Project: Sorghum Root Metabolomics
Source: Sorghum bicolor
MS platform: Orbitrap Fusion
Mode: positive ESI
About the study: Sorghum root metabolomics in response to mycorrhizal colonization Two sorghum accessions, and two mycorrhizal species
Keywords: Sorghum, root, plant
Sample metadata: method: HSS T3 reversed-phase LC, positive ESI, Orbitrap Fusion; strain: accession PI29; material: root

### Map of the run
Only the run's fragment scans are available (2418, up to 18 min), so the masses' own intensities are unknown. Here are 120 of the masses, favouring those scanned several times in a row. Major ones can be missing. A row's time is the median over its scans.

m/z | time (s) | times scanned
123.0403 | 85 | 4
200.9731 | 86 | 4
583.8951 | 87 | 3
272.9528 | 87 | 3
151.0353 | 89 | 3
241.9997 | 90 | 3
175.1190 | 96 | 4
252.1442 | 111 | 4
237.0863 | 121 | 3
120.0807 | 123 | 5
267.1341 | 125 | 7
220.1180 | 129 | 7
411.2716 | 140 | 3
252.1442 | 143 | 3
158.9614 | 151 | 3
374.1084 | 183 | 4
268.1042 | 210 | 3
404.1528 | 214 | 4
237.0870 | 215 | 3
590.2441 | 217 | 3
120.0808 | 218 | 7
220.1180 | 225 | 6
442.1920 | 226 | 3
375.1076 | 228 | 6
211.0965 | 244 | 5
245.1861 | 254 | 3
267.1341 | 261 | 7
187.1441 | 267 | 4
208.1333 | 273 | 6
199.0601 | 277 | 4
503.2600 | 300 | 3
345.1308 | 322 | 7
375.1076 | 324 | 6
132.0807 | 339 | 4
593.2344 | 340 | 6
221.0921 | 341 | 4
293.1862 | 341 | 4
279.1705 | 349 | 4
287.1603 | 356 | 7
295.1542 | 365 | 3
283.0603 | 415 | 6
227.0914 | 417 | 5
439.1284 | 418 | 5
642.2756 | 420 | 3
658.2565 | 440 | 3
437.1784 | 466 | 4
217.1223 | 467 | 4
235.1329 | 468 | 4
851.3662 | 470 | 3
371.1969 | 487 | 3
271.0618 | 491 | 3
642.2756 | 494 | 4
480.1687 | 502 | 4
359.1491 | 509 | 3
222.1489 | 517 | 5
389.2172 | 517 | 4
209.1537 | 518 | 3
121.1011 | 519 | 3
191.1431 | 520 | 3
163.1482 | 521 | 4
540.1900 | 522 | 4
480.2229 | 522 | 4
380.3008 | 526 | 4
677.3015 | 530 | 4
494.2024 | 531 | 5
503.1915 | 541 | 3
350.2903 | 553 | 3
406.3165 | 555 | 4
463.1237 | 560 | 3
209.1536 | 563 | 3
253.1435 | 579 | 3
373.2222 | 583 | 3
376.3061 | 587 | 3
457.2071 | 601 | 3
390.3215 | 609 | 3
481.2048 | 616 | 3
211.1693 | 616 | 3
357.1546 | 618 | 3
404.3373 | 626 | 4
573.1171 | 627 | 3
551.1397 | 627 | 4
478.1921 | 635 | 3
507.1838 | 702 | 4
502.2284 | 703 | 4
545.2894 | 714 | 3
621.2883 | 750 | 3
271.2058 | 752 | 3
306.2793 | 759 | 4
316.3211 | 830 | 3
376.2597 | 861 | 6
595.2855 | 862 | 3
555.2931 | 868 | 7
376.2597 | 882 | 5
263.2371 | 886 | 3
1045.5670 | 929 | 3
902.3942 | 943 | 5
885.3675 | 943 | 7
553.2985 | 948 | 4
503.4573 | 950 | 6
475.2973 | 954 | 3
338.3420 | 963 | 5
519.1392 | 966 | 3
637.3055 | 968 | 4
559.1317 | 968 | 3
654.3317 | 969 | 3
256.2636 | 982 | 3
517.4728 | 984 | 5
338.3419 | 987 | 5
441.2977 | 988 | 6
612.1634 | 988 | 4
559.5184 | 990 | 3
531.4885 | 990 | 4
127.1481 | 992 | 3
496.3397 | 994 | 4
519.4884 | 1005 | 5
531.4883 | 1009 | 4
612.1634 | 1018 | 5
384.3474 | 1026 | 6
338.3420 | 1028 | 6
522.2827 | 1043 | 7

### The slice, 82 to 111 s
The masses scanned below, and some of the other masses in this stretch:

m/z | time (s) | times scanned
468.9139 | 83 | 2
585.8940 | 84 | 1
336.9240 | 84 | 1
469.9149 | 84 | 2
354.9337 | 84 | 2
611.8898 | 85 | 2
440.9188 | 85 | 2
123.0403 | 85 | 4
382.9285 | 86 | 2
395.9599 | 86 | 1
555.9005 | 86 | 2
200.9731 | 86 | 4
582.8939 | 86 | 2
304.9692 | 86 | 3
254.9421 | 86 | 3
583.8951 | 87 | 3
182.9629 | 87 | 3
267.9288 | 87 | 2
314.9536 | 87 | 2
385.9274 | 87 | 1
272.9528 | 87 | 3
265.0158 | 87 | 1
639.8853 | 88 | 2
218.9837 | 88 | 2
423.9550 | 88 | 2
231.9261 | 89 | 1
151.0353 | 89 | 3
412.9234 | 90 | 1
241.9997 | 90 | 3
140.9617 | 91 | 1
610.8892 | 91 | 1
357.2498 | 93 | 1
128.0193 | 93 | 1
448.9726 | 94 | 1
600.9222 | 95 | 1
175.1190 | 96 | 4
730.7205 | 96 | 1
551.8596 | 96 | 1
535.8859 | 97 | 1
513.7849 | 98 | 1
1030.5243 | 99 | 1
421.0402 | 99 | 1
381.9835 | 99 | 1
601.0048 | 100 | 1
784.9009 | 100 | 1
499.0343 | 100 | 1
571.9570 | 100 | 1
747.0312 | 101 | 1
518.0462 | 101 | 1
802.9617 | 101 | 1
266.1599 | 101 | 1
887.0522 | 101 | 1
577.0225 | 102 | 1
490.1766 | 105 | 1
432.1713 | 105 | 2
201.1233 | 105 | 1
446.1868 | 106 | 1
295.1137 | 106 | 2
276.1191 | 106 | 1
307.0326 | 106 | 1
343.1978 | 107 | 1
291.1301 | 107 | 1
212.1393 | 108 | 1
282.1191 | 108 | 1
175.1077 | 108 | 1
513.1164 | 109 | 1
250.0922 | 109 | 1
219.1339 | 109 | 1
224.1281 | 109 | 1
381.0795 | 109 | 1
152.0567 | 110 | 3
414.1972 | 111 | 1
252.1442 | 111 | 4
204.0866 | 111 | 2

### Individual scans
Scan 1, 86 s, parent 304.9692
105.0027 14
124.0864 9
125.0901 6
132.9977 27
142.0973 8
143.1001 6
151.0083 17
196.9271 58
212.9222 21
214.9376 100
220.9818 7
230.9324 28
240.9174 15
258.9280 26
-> Likely inorganic or metal-containing ion. Confidence 0.80.

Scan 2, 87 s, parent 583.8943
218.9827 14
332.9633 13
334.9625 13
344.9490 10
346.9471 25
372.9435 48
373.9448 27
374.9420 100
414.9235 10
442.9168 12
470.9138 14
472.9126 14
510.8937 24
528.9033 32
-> Likely inorganic or metal-containing ion. Confidence 0.80.

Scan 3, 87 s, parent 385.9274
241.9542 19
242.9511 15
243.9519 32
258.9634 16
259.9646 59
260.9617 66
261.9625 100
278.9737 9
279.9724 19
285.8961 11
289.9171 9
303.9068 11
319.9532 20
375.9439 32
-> Likely inorganic or metal-containing ion. Confidence 0.80.

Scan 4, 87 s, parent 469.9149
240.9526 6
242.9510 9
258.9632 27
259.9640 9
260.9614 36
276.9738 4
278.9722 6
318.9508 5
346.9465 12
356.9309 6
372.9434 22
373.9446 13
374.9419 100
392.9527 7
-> Likely inorganic or metal-containing ion. Confidence 0.80.

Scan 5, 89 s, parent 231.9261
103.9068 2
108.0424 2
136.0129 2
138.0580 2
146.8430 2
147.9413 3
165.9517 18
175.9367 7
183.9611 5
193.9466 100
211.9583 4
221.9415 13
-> Likely inorganic or metal-containing ion. Confidence 0.80.

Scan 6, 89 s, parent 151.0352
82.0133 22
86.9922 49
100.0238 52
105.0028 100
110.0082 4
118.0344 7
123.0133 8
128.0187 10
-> Likely magnesium adduct ion: MgC5H7N2O2+. Confidence 0.59.

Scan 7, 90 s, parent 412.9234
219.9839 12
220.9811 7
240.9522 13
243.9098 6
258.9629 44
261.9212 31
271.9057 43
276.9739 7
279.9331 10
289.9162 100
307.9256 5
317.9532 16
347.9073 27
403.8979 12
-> Likely inorganic or metal-containing ion. Confidence 0.80.

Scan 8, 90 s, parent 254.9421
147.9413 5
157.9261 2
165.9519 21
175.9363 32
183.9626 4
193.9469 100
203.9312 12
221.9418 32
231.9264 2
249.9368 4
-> Likely inorganic or metal-containing ion. Confidence 0.80.

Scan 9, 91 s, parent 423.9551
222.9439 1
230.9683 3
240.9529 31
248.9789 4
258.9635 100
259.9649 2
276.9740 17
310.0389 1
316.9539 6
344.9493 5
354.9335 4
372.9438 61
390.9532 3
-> Likely inorganic or metal-containing ion. Confidence 0.80.

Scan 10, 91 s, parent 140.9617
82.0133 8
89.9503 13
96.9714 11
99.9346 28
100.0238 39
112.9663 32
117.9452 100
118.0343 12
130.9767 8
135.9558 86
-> Likely inorganic or metal-containing ion. Confidence 0.80.

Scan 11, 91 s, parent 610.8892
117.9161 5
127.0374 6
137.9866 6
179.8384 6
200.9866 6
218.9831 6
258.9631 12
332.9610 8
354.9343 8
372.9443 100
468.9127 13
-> Likely inorganic or metal-containing ion. Confidence 0.80.

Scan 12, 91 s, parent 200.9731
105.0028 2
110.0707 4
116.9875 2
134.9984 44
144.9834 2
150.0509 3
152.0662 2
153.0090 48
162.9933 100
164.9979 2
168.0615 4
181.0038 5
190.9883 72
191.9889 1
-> Likely calcium adduct ion: CaC8H3NO3+. Confidence 0.88.

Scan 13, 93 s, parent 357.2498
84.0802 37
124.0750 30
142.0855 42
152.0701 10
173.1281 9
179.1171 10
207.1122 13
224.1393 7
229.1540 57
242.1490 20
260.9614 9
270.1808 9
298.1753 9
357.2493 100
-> Precursor loses C3H9N to 298.1753. Fragments with one fitting formula: 173.1281 C8H17N2O2+, 152.0701 C8H10NO2+, 142.0855 C7H12NO2+, 124.0750 C7H10NO+, 84.0802 C5H10N+. Often a marker: 84.0802 (lysine or pipecolate immonium); isomers are possible. Tentative formulas, best first: C17H33N4O4+, score 0.69. If right, neutral C17H32N4O4, [M+H]+.

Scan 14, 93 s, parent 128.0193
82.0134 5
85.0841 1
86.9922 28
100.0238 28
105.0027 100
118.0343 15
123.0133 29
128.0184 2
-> Likely magnesium adduct ion: MgC3H6NO3+. Confidence 0.73.

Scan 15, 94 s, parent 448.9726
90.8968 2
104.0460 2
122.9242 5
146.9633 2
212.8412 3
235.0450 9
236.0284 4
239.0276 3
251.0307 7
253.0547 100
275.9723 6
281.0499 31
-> Likely siloxane background ion. Confidence 0.95.

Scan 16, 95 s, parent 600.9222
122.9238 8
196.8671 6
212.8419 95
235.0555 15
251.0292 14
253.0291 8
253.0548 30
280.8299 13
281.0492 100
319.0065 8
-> Likely inorganic or metal-containing ion. Confidence 0.80.

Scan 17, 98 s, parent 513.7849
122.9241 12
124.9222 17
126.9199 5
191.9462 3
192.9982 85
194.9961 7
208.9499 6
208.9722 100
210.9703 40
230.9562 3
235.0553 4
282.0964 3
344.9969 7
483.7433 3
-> Likely inorganic or metal-containing ion. Confidence 0.80.

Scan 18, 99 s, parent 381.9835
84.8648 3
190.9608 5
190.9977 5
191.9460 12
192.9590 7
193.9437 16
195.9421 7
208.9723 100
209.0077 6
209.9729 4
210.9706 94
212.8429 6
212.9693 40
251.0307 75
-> Likely inorganic or metal-containing ion. Confidence 0.80.

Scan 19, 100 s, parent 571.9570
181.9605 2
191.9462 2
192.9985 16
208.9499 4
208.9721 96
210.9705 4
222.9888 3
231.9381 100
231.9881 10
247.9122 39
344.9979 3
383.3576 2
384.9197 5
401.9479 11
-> Likely inorganic or metal-containing ion. Confidence 0.65.

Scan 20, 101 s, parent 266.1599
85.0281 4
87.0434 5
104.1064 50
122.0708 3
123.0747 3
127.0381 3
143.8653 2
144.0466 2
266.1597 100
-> Precursor loses C6H10O5 to 104.1064. [M]+ of C11H24NO6; a weak lead is C[N+](C)(C)CCOC1OC(CO)C(O)C(O)C1O or something close to it. Confidence 0.52. Class: Organooxygen compounds.

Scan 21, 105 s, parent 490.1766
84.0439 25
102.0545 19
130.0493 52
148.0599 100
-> Likely magnesium adduct ion: MgC17H30N4O11+. Confidence 0.56.

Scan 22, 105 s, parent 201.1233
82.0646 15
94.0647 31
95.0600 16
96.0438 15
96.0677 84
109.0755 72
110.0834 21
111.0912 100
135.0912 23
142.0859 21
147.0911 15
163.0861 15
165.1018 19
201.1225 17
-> The ion is C9H17N2O3+. Confidence 0.99.

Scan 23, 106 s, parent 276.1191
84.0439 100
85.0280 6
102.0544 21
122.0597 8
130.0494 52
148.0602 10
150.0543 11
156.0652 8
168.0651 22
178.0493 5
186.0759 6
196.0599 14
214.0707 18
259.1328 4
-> The ion is C10H18N3O6+. Confidence 1.00.

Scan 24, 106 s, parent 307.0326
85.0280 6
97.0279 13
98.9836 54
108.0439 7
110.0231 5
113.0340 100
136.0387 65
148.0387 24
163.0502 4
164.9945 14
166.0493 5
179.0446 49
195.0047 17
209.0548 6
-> C9H12N2O8P+; most likely C9H11N2O8P as [M+H]+. No structure assigned. Confidence 0.71.
Chance of each structure for C9H11N2O8P [M+H]+: O=C1CC2OCC3OC(C4OP(=O)(O)OC34)N2C(=O)N1 (0.11); O=c1ccn2c(n1)OC1C(OP(=O)(O)O)C(CO)OC12 (in silico) (0.04); none of these (0.85)

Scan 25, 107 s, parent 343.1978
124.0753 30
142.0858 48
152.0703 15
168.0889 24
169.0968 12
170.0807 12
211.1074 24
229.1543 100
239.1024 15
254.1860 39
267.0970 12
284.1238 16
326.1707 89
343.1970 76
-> The ion is C15H27N4O5+. Confidence 0.94.

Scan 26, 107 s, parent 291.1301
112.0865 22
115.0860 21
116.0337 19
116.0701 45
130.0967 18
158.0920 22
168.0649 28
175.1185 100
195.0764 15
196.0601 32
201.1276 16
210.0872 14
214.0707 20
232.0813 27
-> C10H19N4O6+; most likely C10H18N4O6 as [M+H]+. No structure assigned. Confidence 0.95. Class: Carboxylic acids and derivatives.

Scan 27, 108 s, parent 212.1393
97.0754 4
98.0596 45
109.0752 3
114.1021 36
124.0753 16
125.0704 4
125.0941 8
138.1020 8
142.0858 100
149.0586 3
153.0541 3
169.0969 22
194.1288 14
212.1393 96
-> The ion is C10H18N3O2+. Confidence 0.99.

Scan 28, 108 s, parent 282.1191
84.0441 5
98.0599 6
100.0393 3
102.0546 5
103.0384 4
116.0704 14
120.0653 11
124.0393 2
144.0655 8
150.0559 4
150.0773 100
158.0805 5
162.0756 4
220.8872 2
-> Precursor loses C5H8O4 to 150.0773, C6H10O5 to 120.0653. Fragments with one fitting formula: 150.0773 C6H8N5+, 120.0653 C4H10NO3+, 116.0704 C5H10NO2+, 102.0546 C4H8NO2+, 98.0599 C5H8NO+. Tentative formulas, best first: C11H16N5O4+, score 0.15.

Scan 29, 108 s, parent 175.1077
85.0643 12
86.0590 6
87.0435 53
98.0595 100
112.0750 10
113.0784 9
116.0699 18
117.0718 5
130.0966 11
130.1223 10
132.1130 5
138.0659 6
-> C7H15N2O3+; most likely C7H14N2O3 as [M+H]+. No structure assigned. Confidence 0.99.

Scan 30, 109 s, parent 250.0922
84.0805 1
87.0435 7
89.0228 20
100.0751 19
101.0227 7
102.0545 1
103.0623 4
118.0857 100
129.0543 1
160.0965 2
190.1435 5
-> Best ion formula, uncertain: C9H16NO7+. Confidence 0.54.

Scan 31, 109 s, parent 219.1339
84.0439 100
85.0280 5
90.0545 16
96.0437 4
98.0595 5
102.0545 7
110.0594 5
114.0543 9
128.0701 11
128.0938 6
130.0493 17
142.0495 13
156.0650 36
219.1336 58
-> The ion is C9H19N2O4+. Confidence 1.00. Class: Carboxylic acids and derivatives.

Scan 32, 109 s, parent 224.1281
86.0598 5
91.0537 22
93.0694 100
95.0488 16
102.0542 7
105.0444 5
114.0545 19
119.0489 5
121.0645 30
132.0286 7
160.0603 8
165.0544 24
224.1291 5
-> The ion is C12H18NO3+. Confidence 1.00.

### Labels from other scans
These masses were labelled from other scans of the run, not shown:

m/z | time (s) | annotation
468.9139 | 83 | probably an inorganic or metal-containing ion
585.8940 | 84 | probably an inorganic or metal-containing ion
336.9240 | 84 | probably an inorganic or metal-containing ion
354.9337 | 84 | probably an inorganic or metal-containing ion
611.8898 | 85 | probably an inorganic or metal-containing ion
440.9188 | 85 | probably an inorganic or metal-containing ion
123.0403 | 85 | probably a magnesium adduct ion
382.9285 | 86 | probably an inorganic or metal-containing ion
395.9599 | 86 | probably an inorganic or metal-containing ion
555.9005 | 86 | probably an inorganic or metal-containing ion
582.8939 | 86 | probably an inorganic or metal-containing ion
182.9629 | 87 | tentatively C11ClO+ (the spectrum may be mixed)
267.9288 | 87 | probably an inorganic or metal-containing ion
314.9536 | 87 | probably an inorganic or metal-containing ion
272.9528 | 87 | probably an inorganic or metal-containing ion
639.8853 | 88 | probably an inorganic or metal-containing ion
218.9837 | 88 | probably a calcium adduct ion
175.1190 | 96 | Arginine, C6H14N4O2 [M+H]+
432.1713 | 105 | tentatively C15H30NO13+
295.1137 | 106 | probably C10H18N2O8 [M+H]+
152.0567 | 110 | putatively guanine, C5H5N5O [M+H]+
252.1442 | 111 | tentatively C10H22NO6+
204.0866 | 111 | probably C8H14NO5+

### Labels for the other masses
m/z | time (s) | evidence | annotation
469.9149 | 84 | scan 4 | probably an inorganic or metal-containing ion
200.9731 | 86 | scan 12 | probably a calcium adduct ion
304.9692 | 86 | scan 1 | probably an inorganic or metal-containing ion
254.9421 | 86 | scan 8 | probably an inorganic or metal-containing ion
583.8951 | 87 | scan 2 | probably an inorganic or metal-containing ion
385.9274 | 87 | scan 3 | probably an inorganic or metal-containing ion
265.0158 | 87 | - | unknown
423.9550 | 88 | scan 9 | probably an inorganic or metal-containing ion
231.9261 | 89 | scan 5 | probably an inorganic or metal-containing ion
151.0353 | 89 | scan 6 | probably a magnesium adduct ion
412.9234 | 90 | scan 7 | probably an inorganic or metal-containing ion
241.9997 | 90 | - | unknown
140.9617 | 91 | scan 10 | probably an inorganic or metal-containing ion
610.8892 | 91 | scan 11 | probably an inorganic or metal-containing ion
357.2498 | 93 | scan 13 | unknown
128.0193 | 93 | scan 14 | probably a magnesium adduct ion
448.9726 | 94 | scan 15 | probably a siloxane background ion
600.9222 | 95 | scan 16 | probably an inorganic or metal-containing ion
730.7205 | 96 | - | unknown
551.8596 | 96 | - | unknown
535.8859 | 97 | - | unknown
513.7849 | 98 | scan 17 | probably an inorganic or metal-containing ion
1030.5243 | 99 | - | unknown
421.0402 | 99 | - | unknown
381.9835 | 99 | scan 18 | probably an inorganic or metal-containing ion
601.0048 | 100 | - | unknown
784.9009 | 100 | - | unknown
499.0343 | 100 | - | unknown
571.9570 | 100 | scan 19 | probably an inorganic or metal-containing ion
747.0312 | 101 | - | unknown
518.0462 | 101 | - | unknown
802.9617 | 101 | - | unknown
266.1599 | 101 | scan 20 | tentatively C[N+](C)(C)CCOC1OC(CO)C(O)C(O)C1O or an isomer, C11H24NO6 [M]+
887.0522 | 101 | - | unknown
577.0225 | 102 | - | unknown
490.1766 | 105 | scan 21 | probably a magnesium adduct ion
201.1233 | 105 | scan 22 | C9H17N2O3+
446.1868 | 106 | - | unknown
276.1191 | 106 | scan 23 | C10H18N3O6+
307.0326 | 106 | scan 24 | probably C9H11N2O8P [M+H]+
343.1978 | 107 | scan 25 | C15H27N4O5+
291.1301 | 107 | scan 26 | probably C10H18N4O6 [M+H]+
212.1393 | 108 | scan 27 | C10H18N3O2+
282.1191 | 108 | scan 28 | unknown
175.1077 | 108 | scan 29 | probably C7H14N2O3 [M+H]+
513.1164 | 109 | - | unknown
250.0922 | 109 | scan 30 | tentatively C9H16NO7+
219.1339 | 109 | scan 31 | C9H19N2O4+
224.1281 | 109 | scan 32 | C12H18NO3+
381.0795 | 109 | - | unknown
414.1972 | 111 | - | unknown